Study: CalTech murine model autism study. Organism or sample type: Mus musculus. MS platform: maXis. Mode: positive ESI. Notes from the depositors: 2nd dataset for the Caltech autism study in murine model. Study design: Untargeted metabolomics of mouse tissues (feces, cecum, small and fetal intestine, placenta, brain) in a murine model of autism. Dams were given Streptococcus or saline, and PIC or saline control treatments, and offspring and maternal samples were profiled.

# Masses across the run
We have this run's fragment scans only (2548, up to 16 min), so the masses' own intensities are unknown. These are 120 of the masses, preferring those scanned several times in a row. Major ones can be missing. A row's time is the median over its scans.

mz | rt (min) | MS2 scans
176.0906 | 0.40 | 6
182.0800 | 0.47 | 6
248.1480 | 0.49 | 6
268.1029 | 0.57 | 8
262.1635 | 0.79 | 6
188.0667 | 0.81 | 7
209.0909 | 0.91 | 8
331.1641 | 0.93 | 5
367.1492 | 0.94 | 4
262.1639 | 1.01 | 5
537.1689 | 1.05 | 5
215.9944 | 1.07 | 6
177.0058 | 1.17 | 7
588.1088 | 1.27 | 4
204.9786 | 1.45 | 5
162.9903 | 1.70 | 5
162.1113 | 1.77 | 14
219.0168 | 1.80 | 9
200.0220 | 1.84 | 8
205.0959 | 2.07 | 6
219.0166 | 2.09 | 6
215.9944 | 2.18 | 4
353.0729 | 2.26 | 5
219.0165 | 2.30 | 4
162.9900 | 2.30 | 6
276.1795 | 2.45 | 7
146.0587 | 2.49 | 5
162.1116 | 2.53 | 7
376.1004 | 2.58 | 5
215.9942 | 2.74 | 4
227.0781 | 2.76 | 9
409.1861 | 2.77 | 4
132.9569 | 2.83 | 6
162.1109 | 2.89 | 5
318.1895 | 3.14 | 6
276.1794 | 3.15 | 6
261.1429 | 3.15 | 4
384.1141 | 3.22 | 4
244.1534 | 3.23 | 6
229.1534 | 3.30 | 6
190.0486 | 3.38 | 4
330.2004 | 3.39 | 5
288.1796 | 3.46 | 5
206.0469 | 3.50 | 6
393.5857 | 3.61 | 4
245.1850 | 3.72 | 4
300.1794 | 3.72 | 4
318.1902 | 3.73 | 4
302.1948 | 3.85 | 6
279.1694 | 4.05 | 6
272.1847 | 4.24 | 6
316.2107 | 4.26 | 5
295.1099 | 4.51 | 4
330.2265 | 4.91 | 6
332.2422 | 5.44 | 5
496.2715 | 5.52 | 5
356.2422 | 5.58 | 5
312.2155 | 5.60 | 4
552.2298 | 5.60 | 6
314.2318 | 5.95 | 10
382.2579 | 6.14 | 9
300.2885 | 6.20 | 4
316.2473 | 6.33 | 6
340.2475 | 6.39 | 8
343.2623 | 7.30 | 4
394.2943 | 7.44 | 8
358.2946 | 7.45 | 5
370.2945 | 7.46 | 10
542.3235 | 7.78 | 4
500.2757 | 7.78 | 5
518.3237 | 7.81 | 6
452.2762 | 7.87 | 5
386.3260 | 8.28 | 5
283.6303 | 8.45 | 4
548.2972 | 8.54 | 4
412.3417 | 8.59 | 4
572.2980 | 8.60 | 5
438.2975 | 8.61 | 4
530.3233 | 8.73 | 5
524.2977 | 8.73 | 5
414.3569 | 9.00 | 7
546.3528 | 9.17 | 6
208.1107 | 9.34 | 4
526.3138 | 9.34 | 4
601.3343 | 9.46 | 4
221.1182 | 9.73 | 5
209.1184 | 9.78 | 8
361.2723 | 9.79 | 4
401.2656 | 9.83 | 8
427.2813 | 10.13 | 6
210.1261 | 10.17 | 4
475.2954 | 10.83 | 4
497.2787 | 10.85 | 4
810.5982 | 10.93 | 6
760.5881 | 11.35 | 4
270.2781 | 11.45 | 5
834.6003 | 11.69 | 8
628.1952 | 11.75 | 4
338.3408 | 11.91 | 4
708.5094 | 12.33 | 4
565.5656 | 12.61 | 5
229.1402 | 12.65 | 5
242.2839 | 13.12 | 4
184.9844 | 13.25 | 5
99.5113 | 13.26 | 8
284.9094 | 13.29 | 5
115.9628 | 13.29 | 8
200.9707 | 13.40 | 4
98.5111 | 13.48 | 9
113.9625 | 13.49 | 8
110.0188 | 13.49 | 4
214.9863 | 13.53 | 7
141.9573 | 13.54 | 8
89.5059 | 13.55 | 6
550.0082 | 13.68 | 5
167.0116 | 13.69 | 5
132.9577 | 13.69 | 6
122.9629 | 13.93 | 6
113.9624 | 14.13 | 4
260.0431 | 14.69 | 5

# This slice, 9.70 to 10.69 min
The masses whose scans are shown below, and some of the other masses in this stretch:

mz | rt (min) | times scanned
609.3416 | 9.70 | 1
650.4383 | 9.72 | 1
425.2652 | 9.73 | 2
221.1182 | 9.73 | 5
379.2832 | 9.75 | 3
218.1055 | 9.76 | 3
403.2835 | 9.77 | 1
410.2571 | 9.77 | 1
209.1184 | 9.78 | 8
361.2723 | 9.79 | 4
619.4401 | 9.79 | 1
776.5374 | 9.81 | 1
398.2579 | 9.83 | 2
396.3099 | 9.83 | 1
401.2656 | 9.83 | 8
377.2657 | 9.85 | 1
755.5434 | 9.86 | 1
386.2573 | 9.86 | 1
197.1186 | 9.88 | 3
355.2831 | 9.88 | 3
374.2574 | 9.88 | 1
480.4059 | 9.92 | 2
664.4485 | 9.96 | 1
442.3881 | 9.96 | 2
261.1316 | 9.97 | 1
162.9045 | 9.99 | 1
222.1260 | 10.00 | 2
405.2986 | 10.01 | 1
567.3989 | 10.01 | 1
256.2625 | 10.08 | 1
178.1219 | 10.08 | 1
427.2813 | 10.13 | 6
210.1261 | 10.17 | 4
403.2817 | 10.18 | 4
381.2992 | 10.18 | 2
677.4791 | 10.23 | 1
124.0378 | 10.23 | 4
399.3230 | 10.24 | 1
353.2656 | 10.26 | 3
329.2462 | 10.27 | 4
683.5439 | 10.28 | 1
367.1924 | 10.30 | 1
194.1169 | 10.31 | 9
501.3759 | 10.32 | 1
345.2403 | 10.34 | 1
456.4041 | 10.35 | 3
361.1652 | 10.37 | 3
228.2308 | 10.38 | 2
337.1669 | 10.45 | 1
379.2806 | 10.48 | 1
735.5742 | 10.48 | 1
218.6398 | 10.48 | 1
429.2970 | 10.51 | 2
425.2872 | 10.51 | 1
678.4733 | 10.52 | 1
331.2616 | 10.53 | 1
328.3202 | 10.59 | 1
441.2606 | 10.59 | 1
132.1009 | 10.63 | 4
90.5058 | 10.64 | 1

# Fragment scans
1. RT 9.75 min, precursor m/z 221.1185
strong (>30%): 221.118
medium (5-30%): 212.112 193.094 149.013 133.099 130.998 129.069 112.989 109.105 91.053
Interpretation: Not annotated.

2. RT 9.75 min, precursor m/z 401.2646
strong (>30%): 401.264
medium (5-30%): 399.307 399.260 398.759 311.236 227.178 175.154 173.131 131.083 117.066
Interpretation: Composition C23H38NaO4+; not identified further. Another ion of the same compound would help confirm this.
Peak assignments: 173.131 = C13H17+; 227.178 = C17H23+; 311.236 = C22H31O+; 401.264 = C23H38NaO4+ (precursor)

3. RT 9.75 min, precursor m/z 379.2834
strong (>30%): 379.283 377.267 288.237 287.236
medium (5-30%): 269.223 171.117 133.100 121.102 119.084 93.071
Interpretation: C23H39O4+; most likely C23H38O4 as [M+H]+. No structure assigned.
Peak assignments: 119.084 = C9H11+; 121.102 = C9H13+; 133.100 = C10H13+; 269.223 = C20H29+; 287.236 = C20H31O+; 379.283 = C23H39O4+ (precursor)

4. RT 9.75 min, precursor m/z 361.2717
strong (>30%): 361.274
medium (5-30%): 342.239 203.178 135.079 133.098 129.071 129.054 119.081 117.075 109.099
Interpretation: Comes out with scan 3, and together they fit one molecule, C23H38O4, as [M+H]+ there and [M+H-H2O]+ here. That would make the ion C23H37O3+.

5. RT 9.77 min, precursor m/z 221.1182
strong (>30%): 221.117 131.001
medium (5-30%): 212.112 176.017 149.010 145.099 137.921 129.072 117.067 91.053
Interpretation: Best ion formula, uncertain: C13H17O3+. Possibly formed in the source.

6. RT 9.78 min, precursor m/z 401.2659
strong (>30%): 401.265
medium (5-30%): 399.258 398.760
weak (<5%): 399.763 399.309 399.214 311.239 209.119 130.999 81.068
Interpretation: Elutes with scan 3, and together they fit one molecule, C23H38O4, as [M+H]+ there and [M+Na]+ here. The ion is then C23H38NaO4+.

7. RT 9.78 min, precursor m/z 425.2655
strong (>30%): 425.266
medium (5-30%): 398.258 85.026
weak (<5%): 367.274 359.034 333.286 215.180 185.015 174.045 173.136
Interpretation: Best ion formula, uncertain: C25H38NaO4+. Another ion of the same compound would help confirm this.

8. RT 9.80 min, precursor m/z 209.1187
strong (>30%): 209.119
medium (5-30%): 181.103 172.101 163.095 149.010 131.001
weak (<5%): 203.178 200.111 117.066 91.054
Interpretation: Not annotated.

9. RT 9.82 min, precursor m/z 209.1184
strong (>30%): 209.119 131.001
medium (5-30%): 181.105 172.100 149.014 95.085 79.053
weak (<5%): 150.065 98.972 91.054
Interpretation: Low-mass fragments fit 91.054 C7H7+.

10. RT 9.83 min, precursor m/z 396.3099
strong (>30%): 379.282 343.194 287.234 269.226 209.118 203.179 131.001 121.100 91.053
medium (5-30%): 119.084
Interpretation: Comes out with scan 3, and the two masses fit one molecule, C23H38O4, as [M+H]+ there and [M+NH4]+ here. Tentatively the lipid MG 20:4 (C23H38O4, [M+NH4]+).
Peak assignments: 91.053 = C7H7+; 119.084 = C9H11+; 121.100 = C9H13+; 203.179 = C15H23+; 269.226 = C20H29+; 287.234 = C20H31O+; 379.282 = C23H39O4+

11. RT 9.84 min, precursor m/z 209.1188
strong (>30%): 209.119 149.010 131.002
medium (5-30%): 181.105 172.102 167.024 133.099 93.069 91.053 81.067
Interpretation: No confident match or formula.

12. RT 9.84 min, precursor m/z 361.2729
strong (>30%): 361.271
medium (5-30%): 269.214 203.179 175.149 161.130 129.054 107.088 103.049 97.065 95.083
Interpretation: Elutes with scan 3, and together they fit one molecule, C23H38O4, as [M+H]+ there and [M+H-H2O]+ here. So this ion is probably C23H37O3+.

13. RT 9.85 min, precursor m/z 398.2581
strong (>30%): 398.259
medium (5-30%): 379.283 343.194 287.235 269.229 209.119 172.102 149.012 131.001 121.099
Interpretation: No annotation.

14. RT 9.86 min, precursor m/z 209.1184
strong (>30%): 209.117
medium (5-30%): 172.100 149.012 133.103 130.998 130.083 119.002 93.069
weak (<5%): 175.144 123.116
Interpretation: Best ion formula, uncertain: C12H17O3+. Possibly formed in the source.

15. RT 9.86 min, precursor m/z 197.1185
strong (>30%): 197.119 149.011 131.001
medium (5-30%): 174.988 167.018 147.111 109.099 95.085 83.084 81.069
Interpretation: Low-mass fragments fit 95.085 C7H11+.

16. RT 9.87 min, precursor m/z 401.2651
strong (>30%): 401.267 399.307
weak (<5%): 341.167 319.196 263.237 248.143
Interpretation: Comes out with scan 10, and together they fit one molecule, C23H38O4, as [M+NH4]+ there and [M+Na]+ here. That would make the ion C23H38NaO4+.

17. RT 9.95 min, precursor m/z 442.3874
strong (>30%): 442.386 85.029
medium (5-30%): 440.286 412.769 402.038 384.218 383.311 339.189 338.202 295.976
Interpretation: Level 3: CAR 19:0 | C26H51NO4 | [M+H]+. Branching and the place of the chain on the backbone are not determined.
Peak assignments: 85.029 = C4H5O2+; 383.311 = C23H43O4+; 442.386 = C26H52NO4+ (precursor)

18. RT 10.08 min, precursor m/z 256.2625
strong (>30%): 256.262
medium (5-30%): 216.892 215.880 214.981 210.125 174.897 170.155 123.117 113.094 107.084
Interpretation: Unassigned.

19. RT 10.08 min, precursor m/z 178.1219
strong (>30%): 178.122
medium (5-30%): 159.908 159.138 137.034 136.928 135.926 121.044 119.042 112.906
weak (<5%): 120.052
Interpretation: Best ion formula, uncertain: C11H16NO+.

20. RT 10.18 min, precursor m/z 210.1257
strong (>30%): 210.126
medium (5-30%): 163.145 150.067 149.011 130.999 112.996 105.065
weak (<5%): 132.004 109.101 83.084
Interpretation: Low-mass fragments fit 109.101 C8H13+, 83.084 C6H11+.

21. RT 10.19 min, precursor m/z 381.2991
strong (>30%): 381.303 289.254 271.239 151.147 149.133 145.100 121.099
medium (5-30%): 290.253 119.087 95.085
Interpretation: Low-mass fragments fit 151.147 C11H19+, 95.085 C7H11+.

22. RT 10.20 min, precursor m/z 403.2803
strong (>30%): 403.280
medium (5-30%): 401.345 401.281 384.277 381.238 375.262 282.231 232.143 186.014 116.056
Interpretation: Not annotated.

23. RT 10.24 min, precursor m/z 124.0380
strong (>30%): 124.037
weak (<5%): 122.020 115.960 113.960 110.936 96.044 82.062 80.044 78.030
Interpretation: Best ion formula, uncertain: C6H6NO2+. This scan alone may not settle the call.

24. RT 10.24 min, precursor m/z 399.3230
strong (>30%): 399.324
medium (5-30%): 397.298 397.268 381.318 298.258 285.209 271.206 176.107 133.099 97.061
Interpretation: Best ion formula, uncertain: C27H43O2+.

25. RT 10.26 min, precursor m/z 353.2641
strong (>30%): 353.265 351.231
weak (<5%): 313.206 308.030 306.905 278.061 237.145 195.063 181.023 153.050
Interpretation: Composition C19H38NaO4+; not identified further. Another ion of the same compound would help confirm this.

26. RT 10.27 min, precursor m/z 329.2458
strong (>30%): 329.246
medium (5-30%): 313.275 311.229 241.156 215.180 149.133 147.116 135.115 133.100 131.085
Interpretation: Best ion formula, uncertain: C22H33O2+.

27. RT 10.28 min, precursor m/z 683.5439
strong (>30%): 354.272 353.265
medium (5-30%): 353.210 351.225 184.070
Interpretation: Best ion formula, uncertain: C38H76NaO8+. This scan alone may not settle the call.

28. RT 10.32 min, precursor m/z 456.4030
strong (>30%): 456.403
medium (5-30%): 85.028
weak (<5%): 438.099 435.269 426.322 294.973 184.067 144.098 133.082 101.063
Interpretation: Best ion formula, uncertain: C27H54NO4+.

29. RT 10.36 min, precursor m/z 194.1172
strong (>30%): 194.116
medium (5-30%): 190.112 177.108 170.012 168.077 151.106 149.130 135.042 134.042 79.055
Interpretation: Best ion formula, uncertain: C11H16NO2+.

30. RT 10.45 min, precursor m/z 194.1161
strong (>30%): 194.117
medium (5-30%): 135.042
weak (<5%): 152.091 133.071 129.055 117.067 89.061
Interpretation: Best ion formula, uncertain: C11H16NO2+. This scan alone may not settle the call.

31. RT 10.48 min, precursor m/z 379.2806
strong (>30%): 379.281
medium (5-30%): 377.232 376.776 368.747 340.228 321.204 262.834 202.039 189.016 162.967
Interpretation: Composition C21H40NaO4+; not identified further. Another ion of the same compound would help confirm this.

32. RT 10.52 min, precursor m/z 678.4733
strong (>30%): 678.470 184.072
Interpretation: Best ion formula, uncertain: C35H69NO9P+. This scan alone may not settle the call.
Peak assignments: 184.072 = C5H15NO4P+; 678.470 = C35H69NO9P+ (precursor)

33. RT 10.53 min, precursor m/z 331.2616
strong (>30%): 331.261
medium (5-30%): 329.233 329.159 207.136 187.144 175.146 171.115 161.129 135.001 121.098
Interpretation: Best ion formula, uncertain: C22H35O2+.

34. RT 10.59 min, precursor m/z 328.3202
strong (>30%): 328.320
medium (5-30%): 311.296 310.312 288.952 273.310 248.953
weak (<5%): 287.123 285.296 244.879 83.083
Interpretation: Composition C20H42NO2+; not identified further.

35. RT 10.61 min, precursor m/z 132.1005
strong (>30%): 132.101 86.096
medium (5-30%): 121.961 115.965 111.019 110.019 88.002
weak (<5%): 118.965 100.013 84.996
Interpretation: C6H14NO2+; most likely C6H13NO2 as [M+H]+. No structure assigned. This scan alone may not settle the call.
Peak assignments: 86.096 = C5H12N+; 132.101 = C6H14NO2+ (precursor)
Ranked candidates for C6H13NO2 [M+H]+: Leucine, CC(C)CC(N)C(=O)O, p=16%; Isoleucine, CCC(C)C(N)C(=O)O, p=3%; something else, p=81%

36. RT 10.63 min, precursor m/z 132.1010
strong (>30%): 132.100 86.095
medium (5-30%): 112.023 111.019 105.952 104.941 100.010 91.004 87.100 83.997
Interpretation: C6H14NO2+; most likely C6H13NO2 as [M+H]+. No structure assigned. This scan alone may not settle the call.
Peak assignments: 86.095 = C5H12N+; 132.100 = C6H14NO2+ (precursor)
Ranked candidates for C6H13NO2 [M+H]+: Leucine, CC(C)CC(N)C(=O)O, p=45%; Isoleucine, CCC(C)C(N)C(=O)O, p=9%; something else, p=46%

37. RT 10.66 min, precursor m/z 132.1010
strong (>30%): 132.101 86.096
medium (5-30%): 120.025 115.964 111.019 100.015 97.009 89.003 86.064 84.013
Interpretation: C6H14NO2+; most likely C6H13NO2 as [M+H]+. No structure assigned. Likely class: Carboxylic acids and derivatives. This scan alone may not settle the call.
Peak assignments: 86.096 = C5H12N+; 132.101 = C6H14NO2+ (precursor)
Ranked candidates for C6H13NO2 [M+H]+: Leucine, CC(C)CC(N)C(=O)O, p=45%; Isoleucine, CCC(C)C(N)C(=O)O, p=9%; something else, p=46%

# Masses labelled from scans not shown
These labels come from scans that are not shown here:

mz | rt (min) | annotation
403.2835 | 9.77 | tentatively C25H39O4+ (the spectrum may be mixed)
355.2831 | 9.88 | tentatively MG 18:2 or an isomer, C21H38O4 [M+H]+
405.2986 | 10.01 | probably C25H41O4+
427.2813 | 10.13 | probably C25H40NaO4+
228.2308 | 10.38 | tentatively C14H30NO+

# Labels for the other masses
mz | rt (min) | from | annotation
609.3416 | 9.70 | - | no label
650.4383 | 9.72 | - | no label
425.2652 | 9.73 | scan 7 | tentatively C25H38NaO4+
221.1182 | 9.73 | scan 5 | tentatively C13H17O3+
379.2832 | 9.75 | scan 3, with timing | probably [M+H]+ of the molecule that gives 396.3099 (tentatively MG 20:4)
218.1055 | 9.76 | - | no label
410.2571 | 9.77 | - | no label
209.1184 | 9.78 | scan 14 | tentatively C12H17O3+
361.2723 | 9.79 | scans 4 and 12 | probably C23H36O3 [M+H]+
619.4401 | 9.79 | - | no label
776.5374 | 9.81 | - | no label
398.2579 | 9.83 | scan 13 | no label
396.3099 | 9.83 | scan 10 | tentatively MG 20:4, C23H38O4 [M+NH4]+
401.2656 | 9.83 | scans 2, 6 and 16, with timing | probably [M+Na]+ of the molecule that gives 396.3099 (tentatively MG 20:4)
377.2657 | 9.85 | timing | probably [M+Na]+ of the molecule that gives 355.2831 (tentatively MG 18:2 or an isomer)
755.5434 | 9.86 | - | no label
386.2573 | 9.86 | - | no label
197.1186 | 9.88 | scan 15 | no label
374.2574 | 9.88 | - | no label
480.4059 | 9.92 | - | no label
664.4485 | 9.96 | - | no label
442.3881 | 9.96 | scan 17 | CAR 19:0, C26H51NO4 [M+H]+
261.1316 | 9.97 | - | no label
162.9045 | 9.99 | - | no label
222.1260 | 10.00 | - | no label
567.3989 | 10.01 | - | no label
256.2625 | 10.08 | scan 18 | no label
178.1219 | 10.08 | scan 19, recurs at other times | tentatively C11H16NO+ (perhaps background, or a peak's tail)
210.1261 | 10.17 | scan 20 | no label
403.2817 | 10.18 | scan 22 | no label
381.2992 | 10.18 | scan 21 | no label
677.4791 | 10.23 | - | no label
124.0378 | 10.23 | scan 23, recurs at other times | tentatively C6H6NO2+ (perhaps background, or a peak's tail)
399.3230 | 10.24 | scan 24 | tentatively C27H43O2+
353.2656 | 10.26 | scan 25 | probably C19H38NaO4+
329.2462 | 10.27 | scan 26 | tentatively C22H33O2+
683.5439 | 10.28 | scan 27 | tentatively C38H76NaO8+
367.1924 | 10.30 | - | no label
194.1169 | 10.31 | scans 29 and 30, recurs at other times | tentatively C11H16NO2+ (perhaps background, or a peak's tail)
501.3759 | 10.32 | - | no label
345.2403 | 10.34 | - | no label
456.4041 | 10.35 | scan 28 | tentatively C27H54NO4+
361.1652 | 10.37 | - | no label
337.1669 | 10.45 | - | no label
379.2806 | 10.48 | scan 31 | probably C21H40NaO4+
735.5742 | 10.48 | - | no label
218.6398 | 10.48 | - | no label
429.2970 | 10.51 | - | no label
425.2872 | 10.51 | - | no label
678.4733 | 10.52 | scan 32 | tentatively C35H69NO9P+
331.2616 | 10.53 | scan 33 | tentatively C22H35O2+
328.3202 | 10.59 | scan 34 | probably C20H42NO2+
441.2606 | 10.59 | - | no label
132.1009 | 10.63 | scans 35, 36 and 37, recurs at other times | probably C6H13NO2 [M+H]+ (perhaps background, or a peak's tail)
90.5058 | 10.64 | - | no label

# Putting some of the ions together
- At 9.83 min, 3 masses probably come from one molecule, tentatively MG 20:4 (C23H38O4): 396.3099 [M+NH4]+, 379.2832 [M+H]+ and 401.2656 [M+Na]+.
- At 9.88 min, 2 masses probably come from one molecule, tentatively MG 18:2 or an isomer (C21H38O4): 355.2831 [M+H]+ and 377.2657 [M+Na]+.